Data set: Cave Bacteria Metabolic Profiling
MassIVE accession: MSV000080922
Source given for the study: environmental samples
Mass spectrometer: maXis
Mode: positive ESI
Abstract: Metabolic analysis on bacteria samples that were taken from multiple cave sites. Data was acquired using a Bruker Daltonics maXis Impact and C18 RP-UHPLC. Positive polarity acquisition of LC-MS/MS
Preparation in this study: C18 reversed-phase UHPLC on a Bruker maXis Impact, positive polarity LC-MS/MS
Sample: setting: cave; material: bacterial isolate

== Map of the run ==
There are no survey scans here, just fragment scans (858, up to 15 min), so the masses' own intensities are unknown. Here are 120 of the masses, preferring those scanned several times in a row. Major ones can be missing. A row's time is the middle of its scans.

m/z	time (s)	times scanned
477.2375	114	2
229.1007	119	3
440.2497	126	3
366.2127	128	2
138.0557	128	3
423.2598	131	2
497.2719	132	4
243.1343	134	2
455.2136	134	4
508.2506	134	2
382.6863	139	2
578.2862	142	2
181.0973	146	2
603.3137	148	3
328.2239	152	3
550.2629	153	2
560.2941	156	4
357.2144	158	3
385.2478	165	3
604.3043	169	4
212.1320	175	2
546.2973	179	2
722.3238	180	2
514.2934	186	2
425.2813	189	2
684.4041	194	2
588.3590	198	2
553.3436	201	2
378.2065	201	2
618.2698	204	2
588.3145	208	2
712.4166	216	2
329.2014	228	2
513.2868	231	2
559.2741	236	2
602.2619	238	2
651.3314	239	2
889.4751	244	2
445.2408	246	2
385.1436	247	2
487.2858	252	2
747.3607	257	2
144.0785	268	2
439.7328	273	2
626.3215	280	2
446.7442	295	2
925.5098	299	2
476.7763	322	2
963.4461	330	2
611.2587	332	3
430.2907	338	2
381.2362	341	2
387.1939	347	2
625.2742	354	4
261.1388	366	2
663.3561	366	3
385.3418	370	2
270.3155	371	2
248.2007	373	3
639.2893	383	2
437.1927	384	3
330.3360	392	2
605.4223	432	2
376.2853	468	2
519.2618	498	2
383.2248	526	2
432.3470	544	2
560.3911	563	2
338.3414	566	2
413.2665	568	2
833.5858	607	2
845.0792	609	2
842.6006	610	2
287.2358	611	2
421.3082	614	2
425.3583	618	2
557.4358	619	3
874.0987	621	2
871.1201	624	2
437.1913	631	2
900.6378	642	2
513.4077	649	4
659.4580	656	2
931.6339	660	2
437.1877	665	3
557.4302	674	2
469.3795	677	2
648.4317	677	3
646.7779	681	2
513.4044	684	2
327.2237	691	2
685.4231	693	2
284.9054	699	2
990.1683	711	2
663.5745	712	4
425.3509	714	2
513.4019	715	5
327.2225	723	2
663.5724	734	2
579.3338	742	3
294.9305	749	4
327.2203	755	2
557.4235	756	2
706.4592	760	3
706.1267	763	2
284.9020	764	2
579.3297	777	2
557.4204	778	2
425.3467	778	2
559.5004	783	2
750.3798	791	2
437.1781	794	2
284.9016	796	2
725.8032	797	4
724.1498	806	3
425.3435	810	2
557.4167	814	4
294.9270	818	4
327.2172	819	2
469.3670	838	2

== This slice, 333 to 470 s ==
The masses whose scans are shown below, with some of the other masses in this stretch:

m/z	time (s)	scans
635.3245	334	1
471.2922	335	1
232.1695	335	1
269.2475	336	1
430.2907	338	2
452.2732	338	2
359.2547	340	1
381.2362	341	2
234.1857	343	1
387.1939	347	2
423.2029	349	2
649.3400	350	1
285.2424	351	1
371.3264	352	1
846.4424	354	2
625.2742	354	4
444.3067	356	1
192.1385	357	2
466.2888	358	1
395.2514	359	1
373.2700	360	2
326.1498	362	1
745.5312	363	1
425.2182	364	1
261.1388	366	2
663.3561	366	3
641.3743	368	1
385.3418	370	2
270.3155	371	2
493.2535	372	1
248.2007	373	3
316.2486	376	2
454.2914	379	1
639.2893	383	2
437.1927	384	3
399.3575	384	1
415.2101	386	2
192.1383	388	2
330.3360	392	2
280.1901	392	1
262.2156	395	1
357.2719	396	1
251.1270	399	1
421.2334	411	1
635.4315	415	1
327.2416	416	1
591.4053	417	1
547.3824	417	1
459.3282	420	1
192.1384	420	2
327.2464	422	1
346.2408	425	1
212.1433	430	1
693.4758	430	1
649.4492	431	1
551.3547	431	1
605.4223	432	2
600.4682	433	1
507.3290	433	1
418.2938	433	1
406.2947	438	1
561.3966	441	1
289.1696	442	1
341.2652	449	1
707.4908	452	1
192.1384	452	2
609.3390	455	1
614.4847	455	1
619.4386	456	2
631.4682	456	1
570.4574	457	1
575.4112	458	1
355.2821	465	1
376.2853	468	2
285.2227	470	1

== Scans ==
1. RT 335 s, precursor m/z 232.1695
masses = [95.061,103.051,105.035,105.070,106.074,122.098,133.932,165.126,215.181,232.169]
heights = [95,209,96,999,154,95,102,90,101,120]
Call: Tentative composition C15H22NO+.
Peak formulas, by exact mass: 105.035 = C7H5O+; 105.070 = C8H9+; 122.098 = C8H12N+; 165.126 = C11H17O+ (loss of C4H5N); 232.169 = C15H22NO+ precursor

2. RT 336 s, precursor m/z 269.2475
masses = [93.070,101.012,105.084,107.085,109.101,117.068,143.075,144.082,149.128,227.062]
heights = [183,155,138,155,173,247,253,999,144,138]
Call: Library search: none. No formula scored well.

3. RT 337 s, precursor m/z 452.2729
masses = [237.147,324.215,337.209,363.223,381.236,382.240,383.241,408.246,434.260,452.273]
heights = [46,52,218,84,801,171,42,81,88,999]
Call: Likely formula C21H39N3O6 ([M+Na]+, ion C21H39N3NaO6+).
Peak formulas, by exact mass: 363.223 = C18H32N2NaO4+ (loss of C3H7NO2); 434.260 = C21H37N3NaO5+ (loss of H2O); 452.273 = C21H39N3NaO6+ precursor

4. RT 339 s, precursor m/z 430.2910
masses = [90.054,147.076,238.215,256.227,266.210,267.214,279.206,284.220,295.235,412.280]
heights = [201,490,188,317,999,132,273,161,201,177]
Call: Elutes with scan 3, and together they fit one molecule, C21H39N3O6, as [M+Na]+ there and [M+H]+ here. The ion is then C21H40N3O6+.
Peak formulas, by exact mass: 90.054 = C3H8NO2+; 147.076 = C5H11N2O3+; 238.215 = C15H28NO+; 256.227 = C15H30NO2+; 279.206 = C16H27N2O2+; 284.220 = C16H30NO3+; 295.235 = C17H31N2O2+; 412.280 = C21H38N3O5+ (loss of H2O)
Structure candidates for C21H39N3O6 [M+H]+, most likely first: CCCCCCCCCCCC(=O)NC(C(=O)NCC(=O)NC(C)C(=O)O)C(C)O (in silico): 0.16; not listed: 0.84

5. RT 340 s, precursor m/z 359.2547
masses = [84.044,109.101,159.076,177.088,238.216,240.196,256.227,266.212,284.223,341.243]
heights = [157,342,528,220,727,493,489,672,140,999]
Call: Likely formula C18H34N2O5 ([M+H]+, ion C18H35N2O5+).
Peak formulas, by exact mass: 84.044 = C4H6NO+; 109.101 = C8H13+; 159.076 = C6H11N2O3+; 177.088 = C6H13N2O4+; 238.216 = C15H28NO+; 240.196 = C14H26NO2+; 256.227 = C15H30NO2+; 266.212 = C16H28NO2+ (loss of C2H7NO3); 284.223 = C16H30NO3+ (loss of C2H5NO2); 341.243 = C18H33N2O4+ (loss of H2O)
Structure candidates for C18H34N2O5 [M+H]+, most likely first: CCCCCCCCCCCC(=O)NC(C(=O)NCC(=O)O)C(C)O (in silico): 0.19; CCCCCCCCCCCC(=O)NCC(=O)NC(C(=O)O)C(C)O (in silico): 0.05; not listed: 0.76

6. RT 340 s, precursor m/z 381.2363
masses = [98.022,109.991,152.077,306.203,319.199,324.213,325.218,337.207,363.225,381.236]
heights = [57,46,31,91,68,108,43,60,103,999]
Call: Elutes with scan 5, and the two masses fit one molecule, C18H34N2O5, as [M+H]+ there and [M+Na]+ here. The ion is then C18H34N2NaO5+.
Peak formulas, by exact mass: 306.203 = C16H29NNaO3+ (loss of C2H5NO2); 324.213 = C16H31NNaO4+ (loss of C2H3NO); 337.207 = C16H30N2NaO4+ (loss of C2H4O); 363.225 = C18H32N2NaO4+ (loss of H2O); 381.236 = C18H34N2NaO5+ precursor

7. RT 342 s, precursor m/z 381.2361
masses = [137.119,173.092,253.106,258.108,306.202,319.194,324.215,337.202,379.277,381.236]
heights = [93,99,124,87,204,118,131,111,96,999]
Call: Comes out with scan 5, and together they fit one molecule, C18H34N2O5, as [M+H]+ there and [M+Na]+ here. That would make the ion C18H34N2NaO5+.
Peak formulas, by exact mass: 253.106 = C11H18NaO5+; 306.202 = C16H29NNaO3+ (loss of C2H5NO2); 337.202 = C17H30NaO5+ (loss of CH4N2); 381.236 = C18H34N2NaO5+ precursor

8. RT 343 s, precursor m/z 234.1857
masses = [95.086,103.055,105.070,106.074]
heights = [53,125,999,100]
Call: Composition C15H24NO+; not identified further.
Peak formulas, by exact mass: 95.086 = C7H11+; 103.055 = C8H7+; 105.070 = C8H9+

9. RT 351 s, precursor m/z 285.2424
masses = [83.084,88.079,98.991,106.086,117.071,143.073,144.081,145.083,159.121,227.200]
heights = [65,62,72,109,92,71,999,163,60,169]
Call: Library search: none. No formula scored well. Fragments with one fitting formula: 83.084 C6H11+.

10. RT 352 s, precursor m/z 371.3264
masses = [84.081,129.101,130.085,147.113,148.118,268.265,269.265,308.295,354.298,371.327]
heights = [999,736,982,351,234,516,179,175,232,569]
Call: Composition C21H43N2O3+; not identified further.
Peak formulas, by exact mass: 84.081 = C5H10N+; 129.101 = C6H13N2O+; 130.085 = C6H12NO2+; 147.113 = C6H15N2O2+; 268.265 = C17H34NO+; 308.295 = C20H38NO+ (loss of CH5NO2); 354.298 = C21H40NO3+ (loss of NH3); 371.327 = C21H43N2O3+ precursor

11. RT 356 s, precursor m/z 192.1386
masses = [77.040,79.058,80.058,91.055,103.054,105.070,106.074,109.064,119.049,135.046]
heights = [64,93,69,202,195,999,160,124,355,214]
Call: Composition C12H18NO+; not identified further.
Peak formulas, by exact mass: 77.040 = C6H5+; 91.055 = C7H7+; 103.054 = C8H7+ (loss of C4H11NO); 105.070 = C8H9+ (loss of C4H9NO); 109.064 = C7H9O+ (loss of C5H9N); 119.049 = C8H7O+ (loss of C4H11N)

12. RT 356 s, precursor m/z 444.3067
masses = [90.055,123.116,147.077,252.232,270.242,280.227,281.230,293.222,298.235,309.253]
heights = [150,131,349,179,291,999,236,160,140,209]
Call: Likely formula C22H41N3O6 ([M+H]+, ion C22H42N3O6+).
Peak formulas, by exact mass: 90.055 = C3H8NO2+; 123.116 = C9H15+; 147.077 = C5H11N2O3+; 252.232 = C16H30NO+; 270.242 = C16H32NO2+; 280.227 = C17H30NO2+; 293.222 = C17H29N2O2+; 298.235 = C17H32NO3+; 309.253 = C18H33N2O2+

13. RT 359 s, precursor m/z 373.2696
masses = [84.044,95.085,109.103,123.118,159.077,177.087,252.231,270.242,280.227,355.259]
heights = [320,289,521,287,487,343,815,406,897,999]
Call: Composition C19H37N2O5+; not identified further.
Peak formulas, by exact mass: 84.044 = C4H6NO+; 95.085 = C7H11+; 109.103 = C8H13+; 123.118 = C9H15+; 159.077 = C6H11N2O3+; 177.087 = C6H13N2O4+; 252.231 = C16H30NO+; 270.242 = C16H32NO2+; 280.227 = C17H30NO2+ (loss of C2H7NO3); 355.259 = C19H35N2O4+ (loss of H2O)

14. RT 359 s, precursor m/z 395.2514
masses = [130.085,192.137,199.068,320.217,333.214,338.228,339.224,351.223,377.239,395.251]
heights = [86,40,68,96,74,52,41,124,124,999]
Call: Likely formula C19H36N2O5 ([M+Na]+, ion C19H36N2NaO5+). Likely class: Carboxylic acids and derivatives. This ion alone may not settle the call.
Peak formulas, by exact mass: 130.085 = C6H12NO2+; 199.068 = C6H12N2NaO4+; 320.217 = C17H31NNaO3+ (loss of C2H5NO2); 338.228 = C17H33NNaO4+ (loss of C2H3NO); 339.224 = C16H32N2NaO4+ (loss of C3H4O); 351.223 = C17H32N2NaO4+ (loss of C2H4O); 377.239 = C19H34N2NaO4+ (loss of H2O); 395.251 = C19H36N2NaO5+ precursor

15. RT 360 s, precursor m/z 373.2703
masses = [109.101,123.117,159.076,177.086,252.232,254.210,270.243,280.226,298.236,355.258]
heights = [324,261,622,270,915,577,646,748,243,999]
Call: Comes out with scan 14, and together they fit one molecule, C19H36N2O5, as [M+Na]+ there and [M+H]+ here. So this ion is probably C19H37N2O5+.
Peak formulas, by exact mass: 109.101 = C8H13+; 123.117 = C9H15+; 159.076 = C6H11N2O3+; 177.086 = C6H13N2O4+; 252.232 = C16H30NO+; 254.210 = C15H28NO2+; 270.243 = C16H32NO2+; 280.226 = C17H30NO2+ (loss of C2H7NO3); 298.236 = C17H32NO3+ (loss of C2H5NO2); 355.258 = C19H35N2O4+ (loss of H2O)

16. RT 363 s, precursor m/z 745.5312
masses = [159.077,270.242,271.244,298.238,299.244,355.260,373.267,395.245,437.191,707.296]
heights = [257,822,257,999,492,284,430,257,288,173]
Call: Elutes with scan 14, and together they fit one molecule, C19H36N2O5, as [M+Na]+ there and [2M+H]+ here. So this ion is probably C38H73N4O10+.
Peak formulas, by exact mass: 159.077 = C6H11N2O3+; 270.242 = C16H32NO2+; 298.238 = C17H32NO3+; 437.191 = C16H29N4O10+

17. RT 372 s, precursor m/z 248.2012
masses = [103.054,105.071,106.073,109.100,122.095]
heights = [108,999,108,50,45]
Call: Composition C16H26NO+; not identified further.
Peak formulas, by exact mass: 103.054 = C8H7+; 105.071 = C8H9+; 109.100 = C8H13+; 122.095 = C8H12N+

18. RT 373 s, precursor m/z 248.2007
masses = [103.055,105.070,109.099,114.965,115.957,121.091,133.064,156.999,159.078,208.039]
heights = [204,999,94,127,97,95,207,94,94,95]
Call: Composition C16H26NO+; not identified further.
Peak formulas, by exact mass: 103.055 = C8H7+; 105.070 = C8H9+; 109.099 = C8H13+; 133.064 = C9H9O+

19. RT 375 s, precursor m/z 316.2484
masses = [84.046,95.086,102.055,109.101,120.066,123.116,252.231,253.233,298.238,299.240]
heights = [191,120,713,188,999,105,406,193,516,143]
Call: Composition C17H34NO4+; not identified further.
Peak formulas, by exact mass: 84.046 = C4H6NO+; 95.086 = C7H11+; 102.055 = C4H8NO2+; 109.101 = C8H13+; 120.066 = C4H10NO3+; 123.116 = C9H15+; 252.231 = C16H30NO+ (loss of CH2O2 + H2O); 298.238 = C17H32NO3+ (loss of H2O)

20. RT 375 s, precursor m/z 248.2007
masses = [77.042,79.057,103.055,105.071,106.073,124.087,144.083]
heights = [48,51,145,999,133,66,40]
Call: Composition C16H26NO+; not identified further.
Peak formulas, by exact mass: 103.055 = C8H7+; 105.071 = C8H9+

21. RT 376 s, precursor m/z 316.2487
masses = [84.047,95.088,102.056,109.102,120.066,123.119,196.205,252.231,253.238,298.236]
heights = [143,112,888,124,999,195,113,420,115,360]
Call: Composition C17H34NO4+; not identified further.
Peak formulas, by exact mass: 102.056 = C4H8NO2+; 109.102 = C8H13+; 120.066 = C4H10NO3+; 196.205 = C13H26N+; 252.231 = C16H30NO+ (loss of CH2O2 + H2O); 298.236 = C17H32NO3+ (loss of H2O)

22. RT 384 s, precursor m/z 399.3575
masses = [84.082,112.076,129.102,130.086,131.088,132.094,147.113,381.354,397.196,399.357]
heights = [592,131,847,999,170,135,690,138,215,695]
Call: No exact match. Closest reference: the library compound, CCCCCCCCCCCCCCCCCCC(=O)NC(CCCCN)C(=O)O ([M+H]+ 427.3894), shifted by -28.0313 (-C2H4). That gives C23H46N2O3 ([M+H]+). The formula is firmer than the structure.
Peak formulas, by exact mass: 84.082 = C5H10N+; 112.076 = C6H10NO+; 129.102 = C6H13N2O+; 130.086 = C6H12NO2+; 147.113 = C6H15N2O2+; 399.357 = C23H47N2O3+ precursor

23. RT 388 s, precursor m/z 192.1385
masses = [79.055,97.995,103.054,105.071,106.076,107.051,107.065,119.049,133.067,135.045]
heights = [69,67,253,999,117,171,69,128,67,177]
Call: Composition C12H18NO+; not identified further.
Peak formulas, by exact mass: 79.055 = C6H7+; 103.054 = C8H7+ (loss of C4H11NO); 105.071 = C8H9+ (loss of C4H9NO); 107.051 = C7H7O+ (loss of C5H11N); 119.049 = C8H7O+ (loss of C4H11N); 133.067 = C9H9O+ (loss of C3H9N)

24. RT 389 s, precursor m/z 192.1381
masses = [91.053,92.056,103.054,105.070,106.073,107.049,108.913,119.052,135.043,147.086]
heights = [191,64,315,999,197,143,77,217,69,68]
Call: Composition C12H18NO+; not identified further.
Peak formulas, by exact mass: 91.053 = C7H7+; 103.054 = C8H7+ (loss of C4H11NO); 105.070 = C8H9+ (loss of C4H9NO); 107.049 = C7H7O+ (loss of C5H11N)

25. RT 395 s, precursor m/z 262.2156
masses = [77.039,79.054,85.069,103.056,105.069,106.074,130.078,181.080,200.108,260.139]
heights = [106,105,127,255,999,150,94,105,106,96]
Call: Tentative composition C17H28NO+.
Peak formulas, by exact mass: 77.039 = C6H5+; 79.054 = C6H7+; 103.056 = C8H7+; 105.069 = C8H9+

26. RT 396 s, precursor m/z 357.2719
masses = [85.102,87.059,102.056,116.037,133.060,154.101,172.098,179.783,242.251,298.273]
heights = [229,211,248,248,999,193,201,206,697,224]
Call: Likely formula C19H36N2O4 ([M+H]+, ion C19H37N2O4+). A better scan would help confirm this.
Peak formulas, by exact mass: 85.102 = C6H13+; 102.056 = C4H8NO2+; 133.060 = C4H9N2O3+; 172.098 = C8H14NO3+; 298.273 = C18H36NO2+ (loss of CHNO2)
Structure candidates for C19H36N2O4 [M+H]+, most likely first: 4-amino-4-oxo-2-(pentadecanoylamino)butanoic acid, CCCCCCCCCCCCCCC(=O)NC(CC(N)=O)C(=O)O (in silico): 0.07; not listed: 0.93

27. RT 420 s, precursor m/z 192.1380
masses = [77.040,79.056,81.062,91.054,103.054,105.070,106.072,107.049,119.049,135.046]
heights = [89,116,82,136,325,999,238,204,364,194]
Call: Composition C12H18NO+; not identified further.
Peak formulas, by exact mass: 77.040 = C6H5+; 79.056 = C6H7+; 91.054 = C7H7+; 103.054 = C8H7+ (loss of C4H11NO); 105.070 = C8H9+ (loss of C4H9NO); 107.049 = C7H7O+ (loss of C5H11N); 119.049 = C8H7O+ (loss of C4H11N)

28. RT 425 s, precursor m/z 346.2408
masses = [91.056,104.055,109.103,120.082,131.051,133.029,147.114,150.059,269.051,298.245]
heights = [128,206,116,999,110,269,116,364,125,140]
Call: Likely formula C18H35NO3S ([M+H]+, ion C18H36NO3S+).
Peak formulas, by exact mass: 104.055 = C4H10NS+; 109.103 = C8H13+; 120.082 = C8H10N+; 150.059 = C5H12NO2S+

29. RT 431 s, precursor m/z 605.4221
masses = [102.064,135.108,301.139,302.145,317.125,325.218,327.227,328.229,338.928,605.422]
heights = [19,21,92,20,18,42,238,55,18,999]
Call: [M+Na]+ of C30H62O10; a weak lead is Polidocanol, CCCCCCCCCCCCOCCOCCOCCOCCOCCOCCOCCOCCOCCO or something close to it. This ion alone may not settle the call.
Peak formulas, by exact mass: 325.218 = C22H29O2+; 605.422 = C30H62NaO10+ precursor

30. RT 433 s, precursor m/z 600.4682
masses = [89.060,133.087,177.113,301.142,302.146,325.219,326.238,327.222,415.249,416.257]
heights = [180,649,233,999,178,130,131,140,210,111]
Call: Elutes with scan 29, and the two masses fit one molecule, C30H62O10, as [M+Na]+ there and [M+NH4]+ here. So this ion is probably C30H66NO10+.

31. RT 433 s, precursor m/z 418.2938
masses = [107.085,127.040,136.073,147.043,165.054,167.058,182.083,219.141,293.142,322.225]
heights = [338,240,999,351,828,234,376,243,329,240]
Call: Probably FA 16:1 amide of tyrosine, C25H39NO4, as [M+H]+.
Peak formulas, by exact mass: 107.085 = C8H11+; 127.040 = C6H7O3+; 147.043 = C9H7O2+; 165.054 = C9H9O3+; 182.083 = C9H12NO3+

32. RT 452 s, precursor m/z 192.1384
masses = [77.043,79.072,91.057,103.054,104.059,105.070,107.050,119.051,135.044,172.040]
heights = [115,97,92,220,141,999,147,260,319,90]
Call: Composition C12H18NO+; not identified further.
Peak formulas, by exact mass: 103.054 = C8H7+ (loss of C4H11NO); 105.070 = C8H9+ (loss of C4H9NO); 107.050 = C7H7O+ (loss of C5H11N); 119.051 = C8H7O+ (loss of C4H11N)

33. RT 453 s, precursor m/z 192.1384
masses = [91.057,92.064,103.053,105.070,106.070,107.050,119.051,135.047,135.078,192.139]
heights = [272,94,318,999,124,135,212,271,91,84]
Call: Composition C12H18NO+; not identified further.
Peak formulas, by exact mass: 103.053 = C8H7+ (loss of C4H11NO); 105.070 = C8H9+ (loss of C4H9NO); 107.050 = C7H7O+ (loss of C5H11N); 119.051 = C8H7O+ (loss of C4H11N); 192.139 = C12H18NO+ precursor

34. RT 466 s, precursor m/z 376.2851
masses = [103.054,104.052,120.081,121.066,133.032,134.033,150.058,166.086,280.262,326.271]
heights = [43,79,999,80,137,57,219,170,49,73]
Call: Likely formula C23H37NO3 ([M+H]+, ion C23H38NO3+). Likely class: Carboxylic acids and derivatives.
Peak formulas, by exact mass: 103.054 = C8H7+; 120.081 = C8H10N+; 121.066 = C8H9O+; 166.086 = C9H12NO2+; 280.262 = C18H34NO+ (loss of C5H4O2); 326.271 = C19H36NO3+ (loss of C4H2)
Structure candidates for C23H37NO3 [M+H]+, most likely first: N-Tetradecanoylphenylalanine, CCCCCCCCCCCCCC(=O)NC(Cc1ccccc1)C(=O)O: 0.33; not listed: 0.67

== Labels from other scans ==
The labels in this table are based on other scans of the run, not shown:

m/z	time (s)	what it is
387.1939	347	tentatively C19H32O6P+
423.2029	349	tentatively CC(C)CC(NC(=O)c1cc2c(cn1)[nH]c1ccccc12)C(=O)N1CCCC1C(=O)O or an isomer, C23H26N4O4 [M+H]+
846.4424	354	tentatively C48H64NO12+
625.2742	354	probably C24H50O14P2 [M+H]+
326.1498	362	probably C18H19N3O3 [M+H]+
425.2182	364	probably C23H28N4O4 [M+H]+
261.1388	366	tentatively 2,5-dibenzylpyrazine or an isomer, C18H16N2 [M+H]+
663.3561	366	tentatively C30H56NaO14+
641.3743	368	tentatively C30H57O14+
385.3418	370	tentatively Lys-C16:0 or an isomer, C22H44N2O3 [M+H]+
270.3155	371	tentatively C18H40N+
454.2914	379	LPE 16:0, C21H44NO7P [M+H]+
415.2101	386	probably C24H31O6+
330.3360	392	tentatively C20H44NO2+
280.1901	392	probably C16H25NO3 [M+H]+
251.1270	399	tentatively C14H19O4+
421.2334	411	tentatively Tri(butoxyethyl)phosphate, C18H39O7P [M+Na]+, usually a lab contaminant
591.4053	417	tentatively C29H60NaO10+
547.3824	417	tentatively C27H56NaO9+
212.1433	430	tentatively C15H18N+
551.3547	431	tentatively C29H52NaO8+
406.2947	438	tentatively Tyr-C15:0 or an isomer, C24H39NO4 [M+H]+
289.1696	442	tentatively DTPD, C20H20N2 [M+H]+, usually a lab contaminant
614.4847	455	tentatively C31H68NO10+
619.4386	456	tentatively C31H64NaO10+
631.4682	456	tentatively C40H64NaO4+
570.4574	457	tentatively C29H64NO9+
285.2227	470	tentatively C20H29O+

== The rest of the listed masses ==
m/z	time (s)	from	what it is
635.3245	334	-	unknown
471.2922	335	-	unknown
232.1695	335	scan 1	tentatively C15H22NO+
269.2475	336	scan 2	unknown
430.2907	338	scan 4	probably C21H39N3O6 [M+H]+
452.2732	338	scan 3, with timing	probably [M+Na]+ of the molecule that gives 430.2907 (C21H39N3O6)
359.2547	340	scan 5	probably C18H34N2O5 [M+H]+
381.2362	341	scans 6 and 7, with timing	probably [M+Na]+ of the molecule that gives 359.2547 (C18H34N2O5)
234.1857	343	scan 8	C15H24NO+
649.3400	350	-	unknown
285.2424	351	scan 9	unknown
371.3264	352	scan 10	C21H43N2O3+
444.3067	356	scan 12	probably C22H41N3O6 [M+H]+
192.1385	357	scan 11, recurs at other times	C12H18NO+ (perhaps background, or a peak's tail)
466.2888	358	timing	probably [M+Na]+ of the molecule that gives 444.3067 (C22H41N3O6)
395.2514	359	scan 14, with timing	probably [M+Na]+ of the molecule that gives 373.2700 (C19H36N2O5)
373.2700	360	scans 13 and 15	probably C19H36N2O5 [M+H]+
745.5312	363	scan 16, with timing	probably [2M+H]+ of the molecule that gives 373.2700 (C19H36N2O5)
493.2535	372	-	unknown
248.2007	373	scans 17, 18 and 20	C16H26NO+
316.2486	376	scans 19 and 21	C17H34NO4+
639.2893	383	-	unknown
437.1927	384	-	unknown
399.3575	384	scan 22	probably C23H46N2O3 [M+H]+
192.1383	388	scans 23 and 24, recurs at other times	C12H18NO+ (perhaps background, or a peak's tail)
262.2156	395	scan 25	tentatively C17H28NO+
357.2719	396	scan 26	probably C19H36N2O4 [M+H]+
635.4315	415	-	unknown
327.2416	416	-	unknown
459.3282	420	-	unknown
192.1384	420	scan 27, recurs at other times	C12H18NO+ (perhaps background, or a peak's tail)
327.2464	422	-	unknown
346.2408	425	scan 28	probably C18H35NO3S [M+H]+
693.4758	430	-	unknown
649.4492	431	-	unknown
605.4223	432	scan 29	tentatively Polidocanol or an isomer, C30H62O10 [M+Na]+, usually a lab contaminant
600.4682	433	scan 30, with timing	probably [M+NH4]+ of the molecule that gives 605.4223 (tentatively Polidocanol or an isomer), usually a lab contaminant
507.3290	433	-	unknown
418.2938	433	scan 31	likely FA 16:1 amide of tyrosine, C25H39NO4 [M+H]+
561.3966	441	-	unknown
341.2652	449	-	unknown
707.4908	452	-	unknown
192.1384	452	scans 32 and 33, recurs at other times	C12H18NO+ (perhaps background, or a peak's tail)
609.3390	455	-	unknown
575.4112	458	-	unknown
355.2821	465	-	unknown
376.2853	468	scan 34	probably C23H37NO3 [M+H]+

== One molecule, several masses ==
- At 338 s, 2 masses probably come from one molecule, C21H39N3O6: 430.2907 [M+H]+ and 452.2732 [M+Na]+.
- At 340 s, 2 masses probably come from one molecule, C18H34N2O5: 359.2547 [M+H]+ and 381.2362 [M+Na]+.
- At 356 s, 2 masses probably come from one molecule, C22H41N3O6: 444.3067 [M+H]+ and 466.2888 [M+Na]+.
- At 360 s, 3 masses probably come from one molecule, C19H36N2O5: 373.2700 [M+H]+, 395.2514 [M+Na]+ and 745.5312 [2M+H]+.
- At 432 s, 2 masses probably come from one molecule, tentatively Polidocanol or an isomer (C30H62O10), usually a lab contaminant: 605.4223 [M+Na]+ and 600.4682 [M+NH4]+.